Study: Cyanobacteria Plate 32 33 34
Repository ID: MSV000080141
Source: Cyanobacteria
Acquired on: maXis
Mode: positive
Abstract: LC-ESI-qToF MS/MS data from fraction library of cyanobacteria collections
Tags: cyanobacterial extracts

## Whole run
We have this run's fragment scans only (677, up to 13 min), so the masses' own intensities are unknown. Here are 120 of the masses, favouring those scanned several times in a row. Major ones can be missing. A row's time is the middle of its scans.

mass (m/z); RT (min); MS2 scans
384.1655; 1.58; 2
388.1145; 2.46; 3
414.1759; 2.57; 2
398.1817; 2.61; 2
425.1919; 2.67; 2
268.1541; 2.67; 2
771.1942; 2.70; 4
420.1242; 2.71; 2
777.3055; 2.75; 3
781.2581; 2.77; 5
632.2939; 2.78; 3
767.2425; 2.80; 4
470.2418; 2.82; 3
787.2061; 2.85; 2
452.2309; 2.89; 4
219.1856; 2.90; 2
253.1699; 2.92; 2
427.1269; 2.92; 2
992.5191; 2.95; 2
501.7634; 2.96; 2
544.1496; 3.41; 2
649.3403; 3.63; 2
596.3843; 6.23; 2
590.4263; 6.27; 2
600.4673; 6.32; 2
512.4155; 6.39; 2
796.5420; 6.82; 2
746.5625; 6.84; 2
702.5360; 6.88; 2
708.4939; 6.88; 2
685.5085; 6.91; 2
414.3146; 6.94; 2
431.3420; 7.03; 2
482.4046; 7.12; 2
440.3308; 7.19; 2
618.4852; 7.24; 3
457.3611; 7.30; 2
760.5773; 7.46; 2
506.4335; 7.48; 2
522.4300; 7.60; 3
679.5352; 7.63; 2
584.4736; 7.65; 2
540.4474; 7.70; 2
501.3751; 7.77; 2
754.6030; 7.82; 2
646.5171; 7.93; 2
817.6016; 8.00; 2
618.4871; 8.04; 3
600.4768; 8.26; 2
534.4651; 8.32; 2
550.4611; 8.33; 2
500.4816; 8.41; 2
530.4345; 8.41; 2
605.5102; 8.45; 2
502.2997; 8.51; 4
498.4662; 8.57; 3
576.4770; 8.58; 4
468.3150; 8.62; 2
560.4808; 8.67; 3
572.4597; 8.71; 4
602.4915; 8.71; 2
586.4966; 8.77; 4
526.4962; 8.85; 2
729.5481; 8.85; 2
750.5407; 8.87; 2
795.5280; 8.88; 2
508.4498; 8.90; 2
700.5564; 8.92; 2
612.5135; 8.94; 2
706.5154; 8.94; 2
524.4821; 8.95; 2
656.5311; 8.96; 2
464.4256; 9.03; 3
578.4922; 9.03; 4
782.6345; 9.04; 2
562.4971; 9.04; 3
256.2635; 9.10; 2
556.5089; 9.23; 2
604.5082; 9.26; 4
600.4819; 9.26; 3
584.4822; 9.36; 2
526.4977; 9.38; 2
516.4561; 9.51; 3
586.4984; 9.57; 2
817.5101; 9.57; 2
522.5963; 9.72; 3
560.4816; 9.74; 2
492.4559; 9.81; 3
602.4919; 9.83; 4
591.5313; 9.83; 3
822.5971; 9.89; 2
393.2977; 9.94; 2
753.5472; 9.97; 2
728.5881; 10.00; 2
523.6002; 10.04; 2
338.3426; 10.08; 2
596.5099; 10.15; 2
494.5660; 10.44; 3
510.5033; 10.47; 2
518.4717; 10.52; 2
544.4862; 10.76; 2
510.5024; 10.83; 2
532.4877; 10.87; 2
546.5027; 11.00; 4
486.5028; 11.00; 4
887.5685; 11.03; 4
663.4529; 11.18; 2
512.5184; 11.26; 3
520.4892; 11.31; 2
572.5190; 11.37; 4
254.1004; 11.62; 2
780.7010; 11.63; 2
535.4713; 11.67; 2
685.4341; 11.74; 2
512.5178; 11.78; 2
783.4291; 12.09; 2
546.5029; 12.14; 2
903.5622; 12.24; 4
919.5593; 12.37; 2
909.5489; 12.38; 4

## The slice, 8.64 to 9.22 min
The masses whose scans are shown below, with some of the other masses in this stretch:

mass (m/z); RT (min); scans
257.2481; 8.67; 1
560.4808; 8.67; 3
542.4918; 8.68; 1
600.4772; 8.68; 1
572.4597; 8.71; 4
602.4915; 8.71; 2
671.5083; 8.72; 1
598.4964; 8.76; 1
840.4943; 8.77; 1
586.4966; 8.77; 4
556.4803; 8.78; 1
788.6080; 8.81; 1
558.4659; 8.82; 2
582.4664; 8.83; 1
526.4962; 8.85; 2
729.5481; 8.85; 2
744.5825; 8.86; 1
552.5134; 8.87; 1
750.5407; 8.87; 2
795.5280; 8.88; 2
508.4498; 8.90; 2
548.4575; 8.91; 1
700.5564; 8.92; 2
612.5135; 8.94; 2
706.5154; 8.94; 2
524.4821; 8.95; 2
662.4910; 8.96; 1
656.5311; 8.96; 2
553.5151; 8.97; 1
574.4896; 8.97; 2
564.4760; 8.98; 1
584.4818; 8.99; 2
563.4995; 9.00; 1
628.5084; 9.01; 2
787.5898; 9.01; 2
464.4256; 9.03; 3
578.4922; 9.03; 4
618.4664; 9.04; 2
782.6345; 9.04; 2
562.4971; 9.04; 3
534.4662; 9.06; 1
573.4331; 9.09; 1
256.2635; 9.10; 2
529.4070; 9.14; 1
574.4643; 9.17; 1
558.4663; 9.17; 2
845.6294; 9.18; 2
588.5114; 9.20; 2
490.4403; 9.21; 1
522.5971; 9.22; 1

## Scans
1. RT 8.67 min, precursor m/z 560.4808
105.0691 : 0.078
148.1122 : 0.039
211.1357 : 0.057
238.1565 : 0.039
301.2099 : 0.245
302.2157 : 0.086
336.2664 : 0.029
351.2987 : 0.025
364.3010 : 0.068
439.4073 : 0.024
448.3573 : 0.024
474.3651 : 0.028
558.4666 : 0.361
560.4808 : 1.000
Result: Small ions: 148.1122 C10H14N+. Tentative formulas, best first: C32H67NO4P+, score 0.16. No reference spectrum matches.

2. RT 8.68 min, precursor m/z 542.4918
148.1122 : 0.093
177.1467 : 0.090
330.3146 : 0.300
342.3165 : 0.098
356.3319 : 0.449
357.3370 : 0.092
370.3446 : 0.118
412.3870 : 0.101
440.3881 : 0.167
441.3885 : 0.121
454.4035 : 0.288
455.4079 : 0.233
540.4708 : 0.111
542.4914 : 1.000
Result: Small ions: 148.1122 C10H14N+. Tentative formulas, best first: C36H64NO2+, score 0.49. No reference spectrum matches.

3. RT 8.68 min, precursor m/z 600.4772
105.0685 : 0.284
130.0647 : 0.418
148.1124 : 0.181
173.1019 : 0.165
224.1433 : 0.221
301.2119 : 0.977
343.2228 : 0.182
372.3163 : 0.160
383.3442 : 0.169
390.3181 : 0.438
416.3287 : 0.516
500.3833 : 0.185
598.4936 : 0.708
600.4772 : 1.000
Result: Small ions: 148.1124 C10H14N+, 130.0647 C9H8N+. Often a marker: 130.0647 (indole methylene); isomers are possible. No formula scored well. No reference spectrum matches.

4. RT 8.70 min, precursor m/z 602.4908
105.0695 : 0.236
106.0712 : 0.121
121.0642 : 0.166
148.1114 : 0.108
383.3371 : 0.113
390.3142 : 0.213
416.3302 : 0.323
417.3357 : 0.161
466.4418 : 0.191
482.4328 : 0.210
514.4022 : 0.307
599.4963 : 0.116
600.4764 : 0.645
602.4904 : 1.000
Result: Small ions: 148.1114 C10H14N+, 105.0695 C8H9+. No formula scored well. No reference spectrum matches.

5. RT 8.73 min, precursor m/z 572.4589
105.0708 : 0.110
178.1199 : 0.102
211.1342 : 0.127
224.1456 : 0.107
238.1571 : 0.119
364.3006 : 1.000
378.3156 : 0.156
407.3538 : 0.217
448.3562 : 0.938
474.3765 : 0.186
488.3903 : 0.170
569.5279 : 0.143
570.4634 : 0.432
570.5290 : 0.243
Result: Small ions: 105.0708 C8H9+. No formula scored well. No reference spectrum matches.

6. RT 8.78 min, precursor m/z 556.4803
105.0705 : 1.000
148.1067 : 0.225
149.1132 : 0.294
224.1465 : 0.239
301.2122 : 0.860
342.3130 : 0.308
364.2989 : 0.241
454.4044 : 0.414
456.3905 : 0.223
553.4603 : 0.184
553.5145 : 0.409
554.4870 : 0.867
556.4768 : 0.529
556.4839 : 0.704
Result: Small ions: 105.0705 C8H9+. No formula scored well. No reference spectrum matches.

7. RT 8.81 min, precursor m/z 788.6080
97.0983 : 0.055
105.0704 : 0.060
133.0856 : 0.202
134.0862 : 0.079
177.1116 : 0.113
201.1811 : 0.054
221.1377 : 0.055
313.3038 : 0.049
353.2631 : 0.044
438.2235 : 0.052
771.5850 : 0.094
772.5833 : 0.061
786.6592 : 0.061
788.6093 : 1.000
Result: Ion C40H86NO13+, likely [M+NH4]+ of C40H82O13; structure open.

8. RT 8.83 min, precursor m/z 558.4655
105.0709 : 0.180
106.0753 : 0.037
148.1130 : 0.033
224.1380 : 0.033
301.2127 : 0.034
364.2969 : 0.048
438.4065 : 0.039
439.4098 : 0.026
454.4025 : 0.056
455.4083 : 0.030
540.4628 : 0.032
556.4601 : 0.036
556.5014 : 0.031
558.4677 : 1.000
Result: Small ions: 148.1130 C10H14N+, 105.0709 C8H9+. No formula scored well. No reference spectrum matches.

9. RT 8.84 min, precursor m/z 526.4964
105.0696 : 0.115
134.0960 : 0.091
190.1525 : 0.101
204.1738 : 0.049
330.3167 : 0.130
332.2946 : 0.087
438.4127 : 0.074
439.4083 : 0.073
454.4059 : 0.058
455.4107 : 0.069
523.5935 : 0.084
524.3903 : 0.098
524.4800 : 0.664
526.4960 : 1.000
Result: Tentative formulas, best first: C36H64NO+, score 0.52. The first would be C36H63NO as [M+H]+. Assuming C36H64NO+: fragments: 454.4059 C31H52NO+, 332.2946 C22H38NO+, 330.3167 C23H40N+, 204.1738 C14H22N+, 134.0960 C9H12N+, 105.0696 C8H9+. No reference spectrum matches.

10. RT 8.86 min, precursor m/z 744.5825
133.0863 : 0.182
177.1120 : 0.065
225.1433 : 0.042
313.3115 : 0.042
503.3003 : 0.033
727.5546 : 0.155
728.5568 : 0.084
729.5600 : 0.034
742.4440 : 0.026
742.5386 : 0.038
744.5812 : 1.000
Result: Ion C38H82NO12+, likely [M+NH4]+ of C38H78O12; structure open.
Assigned peaks: 133.0863 = C6H13O3+; 177.1120 = C8H17O4+; 313.3115 = C20H41O2+; 727.5546 = C38H79O12+ (NH3 lost); 744.5812 = C38H82NO12+ precursor
Possible structures for C38H78O12 [M+NH4]+ (probability): 45% CCCCCCCCCCCCCCCCOCCOCCOCCOCCOCCOCCOCCOCCOCCOCCOCCO; 55% something else

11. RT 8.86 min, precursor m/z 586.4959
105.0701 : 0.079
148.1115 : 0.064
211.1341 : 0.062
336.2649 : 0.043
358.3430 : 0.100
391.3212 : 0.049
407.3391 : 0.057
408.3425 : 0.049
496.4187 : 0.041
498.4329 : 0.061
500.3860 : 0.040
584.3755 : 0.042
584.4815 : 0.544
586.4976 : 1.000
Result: Small ions: 148.1115 C10H14N+, 105.0701 C8H9+. Tentative formulas, best first: C34H69NO4P+, score 0.13. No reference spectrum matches.

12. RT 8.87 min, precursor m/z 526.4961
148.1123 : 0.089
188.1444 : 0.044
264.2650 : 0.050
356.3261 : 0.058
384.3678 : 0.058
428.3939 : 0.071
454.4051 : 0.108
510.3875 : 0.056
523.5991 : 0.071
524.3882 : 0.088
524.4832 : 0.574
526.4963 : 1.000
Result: Tentative formulas, best first: C36H64NO+, score 0.54. The first would be C36H63NO as [M+H]+. Assuming C36H64NO+: fragments: 454.4051 C31H52NO+, 188.1444 C13H18N+, 148.1123 C10H14N+. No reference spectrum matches.

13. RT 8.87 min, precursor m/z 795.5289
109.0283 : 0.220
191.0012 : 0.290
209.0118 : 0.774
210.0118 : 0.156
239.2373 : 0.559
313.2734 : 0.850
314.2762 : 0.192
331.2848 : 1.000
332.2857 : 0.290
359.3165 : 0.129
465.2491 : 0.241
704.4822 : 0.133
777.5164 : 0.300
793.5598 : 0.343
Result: Ion C41H79O12S+, likely [M+H]+ of C41H78O12S; structure open. Likely class: Glycerolipids.
Assigned peaks: 109.0283 = C6H5O2+; 191.0012 = C6H7O5S+; 209.0118 = C6H9O6S+; 239.2373 = C16H31O+; 313.2734 = C19H37O3+; 331.2848 = C19H39O4+; 359.3165 = C21H43O4+; 465.2491 = C22H41O8S+; 777.5164 = C41H77O11S+ (H2O lost)

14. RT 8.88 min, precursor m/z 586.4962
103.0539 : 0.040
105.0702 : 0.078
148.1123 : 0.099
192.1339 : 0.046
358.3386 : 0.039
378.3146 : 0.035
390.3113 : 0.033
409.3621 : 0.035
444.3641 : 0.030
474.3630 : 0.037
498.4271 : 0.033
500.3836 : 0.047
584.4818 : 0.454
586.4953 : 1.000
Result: Small ions: 148.1123 C10H14N+, 105.0702 C8H9+, 103.0539 C8H7+. No formula scored well. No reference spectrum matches.

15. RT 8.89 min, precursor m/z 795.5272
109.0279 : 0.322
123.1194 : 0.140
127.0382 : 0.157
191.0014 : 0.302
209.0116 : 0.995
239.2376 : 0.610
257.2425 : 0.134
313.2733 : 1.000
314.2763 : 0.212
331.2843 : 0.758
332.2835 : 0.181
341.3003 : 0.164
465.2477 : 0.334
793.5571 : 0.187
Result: Ion C41H79O12S+, likely [M+H]+ of C41H78O12S; structure open. Likely class: Glycerolipids.
Assigned peaks: 109.0279 = C6H5O2+; 127.0382 = C6H7O3+; 191.0014 = C6H7O5S+; 209.0116 = C6H9O6S+; 239.2376 = C16H31O+; 313.2733 = C19H37O3+; 331.2843 = C19H39O4+

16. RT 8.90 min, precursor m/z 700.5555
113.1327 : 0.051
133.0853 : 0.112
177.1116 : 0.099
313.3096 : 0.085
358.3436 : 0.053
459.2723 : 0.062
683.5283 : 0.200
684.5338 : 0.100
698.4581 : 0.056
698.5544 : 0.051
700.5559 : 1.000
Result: Ion C36H78NO11+, likely [M+NH4]+ of C36H74O11; structure open.
Assigned peaks: 113.1327 = C8H17+; 133.0853 = C6H13O3+; 177.1116 = C8H17O4+; 313.3096 = C20H41O2+; 683.5283 = C36H75O11+ (NH3 lost); 700.5559 = C36H78NO11+ precursor
Possible structures for C36H74O11 [M+NH4]+ (probability): 48% CCCCCCCCCCCCCCCCOCCOCCOCCOCCOCCOCCOCCOCCOCCOCCO; 52% something else

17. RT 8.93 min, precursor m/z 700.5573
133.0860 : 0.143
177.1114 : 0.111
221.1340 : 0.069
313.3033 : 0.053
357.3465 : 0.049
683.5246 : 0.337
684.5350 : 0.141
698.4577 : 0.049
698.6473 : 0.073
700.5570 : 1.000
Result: The ion is C36H78NO11+. A better scan would help confirm this.

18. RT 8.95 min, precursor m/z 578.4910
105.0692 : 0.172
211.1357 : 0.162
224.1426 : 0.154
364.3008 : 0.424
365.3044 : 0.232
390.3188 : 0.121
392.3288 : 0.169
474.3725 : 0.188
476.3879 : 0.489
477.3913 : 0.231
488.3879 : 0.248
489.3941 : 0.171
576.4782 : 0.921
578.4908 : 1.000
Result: Small ions: 105.0692 C8H9+. No formula scored well. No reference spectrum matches.

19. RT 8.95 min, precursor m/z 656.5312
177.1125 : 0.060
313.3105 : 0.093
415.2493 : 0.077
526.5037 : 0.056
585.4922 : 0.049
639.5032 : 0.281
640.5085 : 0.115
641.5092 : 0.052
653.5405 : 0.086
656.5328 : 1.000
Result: Ion C34H74NO10+, likely [M+NH4]+ of C34H70O10; structure open.
Assigned peaks: 313.3105 = C20H41O2+; 639.5032 = C34H71O10+ (NH3 lost); 656.5328 = C34H74NO10+ precursor
Possible structures for C34H70O10 [M+NH4]+ (probability): 51% CCCCCCCCCCCCCCCCOCCOCCOCCOCCOCCOCCOCCOCCOCCO; 49% something else

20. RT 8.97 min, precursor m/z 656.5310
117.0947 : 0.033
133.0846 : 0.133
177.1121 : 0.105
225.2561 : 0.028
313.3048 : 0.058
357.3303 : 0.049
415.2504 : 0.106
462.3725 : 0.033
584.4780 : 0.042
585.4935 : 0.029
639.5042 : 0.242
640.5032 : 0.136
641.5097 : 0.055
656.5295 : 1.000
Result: Best ion formula, uncertain: C34H74NO10+. A better scan would help confirm this.

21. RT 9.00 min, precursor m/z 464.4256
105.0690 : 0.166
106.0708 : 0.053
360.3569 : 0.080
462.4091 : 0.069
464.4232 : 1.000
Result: Best ion formula, uncertain: C33H54N+.

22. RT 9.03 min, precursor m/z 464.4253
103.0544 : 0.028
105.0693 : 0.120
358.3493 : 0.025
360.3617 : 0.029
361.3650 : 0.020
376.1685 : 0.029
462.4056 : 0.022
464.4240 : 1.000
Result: Best ion formula, uncertain: C33H54N+.
Assigned peaks: 103.0544 = C8H7+; 105.0693 = C8H9+; 360.3617 = C25H46N+; 464.4240 = C33H54N+ precursor
Possible structures for C33H53N [M+H]+ (probability): 11% 15-methyl-N,N-bis(2-phenylethyl)hexadecan-1-amine, CC(C)CCCCCCCCCCCCCCN(CCc1ccccc1)CCc1ccccc1; 89% something else

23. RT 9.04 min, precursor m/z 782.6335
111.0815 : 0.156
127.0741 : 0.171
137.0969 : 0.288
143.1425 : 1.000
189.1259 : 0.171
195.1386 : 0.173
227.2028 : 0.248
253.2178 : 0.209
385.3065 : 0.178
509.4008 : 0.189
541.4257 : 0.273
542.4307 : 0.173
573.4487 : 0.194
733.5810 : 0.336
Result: Small ions: 137.0969 C9H13O+. No formula scored well. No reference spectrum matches.

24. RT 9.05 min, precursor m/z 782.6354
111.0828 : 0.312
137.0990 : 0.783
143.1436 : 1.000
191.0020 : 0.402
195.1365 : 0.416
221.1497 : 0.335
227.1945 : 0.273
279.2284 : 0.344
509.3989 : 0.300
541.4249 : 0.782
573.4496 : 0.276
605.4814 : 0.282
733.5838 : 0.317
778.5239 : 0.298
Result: Small ions: 143.1436 C9H19O+. No formula scored well. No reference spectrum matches.

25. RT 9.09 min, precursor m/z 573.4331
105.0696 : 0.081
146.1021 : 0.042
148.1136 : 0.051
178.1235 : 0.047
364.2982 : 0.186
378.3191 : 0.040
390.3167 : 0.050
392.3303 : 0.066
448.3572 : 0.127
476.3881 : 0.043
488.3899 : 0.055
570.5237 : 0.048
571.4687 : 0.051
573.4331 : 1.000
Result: The ion is C30H62NaO8+. Another ion of the same compound would help confirm this.

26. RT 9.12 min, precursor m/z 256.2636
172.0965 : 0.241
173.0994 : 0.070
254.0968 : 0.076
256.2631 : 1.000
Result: Best ion formula, uncertain: C16H34NO+.

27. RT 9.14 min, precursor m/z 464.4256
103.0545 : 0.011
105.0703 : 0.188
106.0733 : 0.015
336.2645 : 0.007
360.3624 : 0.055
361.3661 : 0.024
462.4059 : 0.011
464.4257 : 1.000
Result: Best ion formula, uncertain: C33H54N+.
Assigned peaks: 103.0545 = C8H7+; 105.0703 = C8H9+; 360.3624 = C25H46N+; 464.4257 = C33H54N+ precursor
Possible structures for C33H53N [M+H]+ (probability): 11% 15-methyl-N,N-bis(2-phenylethyl)hexadecan-1-amine, CC(C)CCCCCCCCCCCCCCN(CCc1ccccc1)CCc1ccccc1; 89% something else

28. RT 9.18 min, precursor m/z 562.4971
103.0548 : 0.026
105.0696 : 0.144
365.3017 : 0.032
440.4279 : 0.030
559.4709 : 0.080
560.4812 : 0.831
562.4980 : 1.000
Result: Small ions: 105.0696 C8H9+. Tentative formulas, best first: C32H69NO4P+, score 0.22. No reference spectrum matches.

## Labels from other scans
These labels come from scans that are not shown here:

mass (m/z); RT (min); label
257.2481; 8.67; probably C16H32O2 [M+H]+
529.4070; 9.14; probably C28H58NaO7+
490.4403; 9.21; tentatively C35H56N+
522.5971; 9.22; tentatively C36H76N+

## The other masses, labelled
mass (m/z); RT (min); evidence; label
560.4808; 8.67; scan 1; unknown
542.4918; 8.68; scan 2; unknown
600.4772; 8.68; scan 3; unknown
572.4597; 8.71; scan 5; unknown
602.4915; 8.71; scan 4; unknown
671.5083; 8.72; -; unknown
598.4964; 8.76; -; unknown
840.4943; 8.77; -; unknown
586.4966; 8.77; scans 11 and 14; unknown
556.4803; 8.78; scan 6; unknown
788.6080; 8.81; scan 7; probably C40H82O13 [M+NH4]+
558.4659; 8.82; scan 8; unknown
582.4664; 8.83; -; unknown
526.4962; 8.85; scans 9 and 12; unknown
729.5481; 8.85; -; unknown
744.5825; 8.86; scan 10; probably C38H78O12 [M+NH4]+
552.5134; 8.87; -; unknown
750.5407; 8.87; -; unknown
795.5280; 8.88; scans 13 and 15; probably C41H78O12S [M+H]+
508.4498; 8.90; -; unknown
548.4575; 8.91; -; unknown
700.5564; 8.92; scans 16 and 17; probably C36H74O11 [M+NH4]+
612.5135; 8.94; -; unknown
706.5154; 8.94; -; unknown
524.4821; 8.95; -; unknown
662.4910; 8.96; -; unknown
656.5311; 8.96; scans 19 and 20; probably C34H70O10 [M+NH4]+
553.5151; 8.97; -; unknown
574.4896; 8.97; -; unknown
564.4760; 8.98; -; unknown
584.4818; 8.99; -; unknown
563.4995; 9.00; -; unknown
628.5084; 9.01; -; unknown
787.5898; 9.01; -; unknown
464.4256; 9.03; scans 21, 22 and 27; tentatively C33H54N+
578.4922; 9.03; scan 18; unknown
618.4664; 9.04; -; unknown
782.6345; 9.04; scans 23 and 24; unknown
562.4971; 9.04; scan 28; unknown
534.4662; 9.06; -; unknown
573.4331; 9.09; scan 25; probably C30H62NaO8+
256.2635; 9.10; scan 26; tentatively C16H34NO+
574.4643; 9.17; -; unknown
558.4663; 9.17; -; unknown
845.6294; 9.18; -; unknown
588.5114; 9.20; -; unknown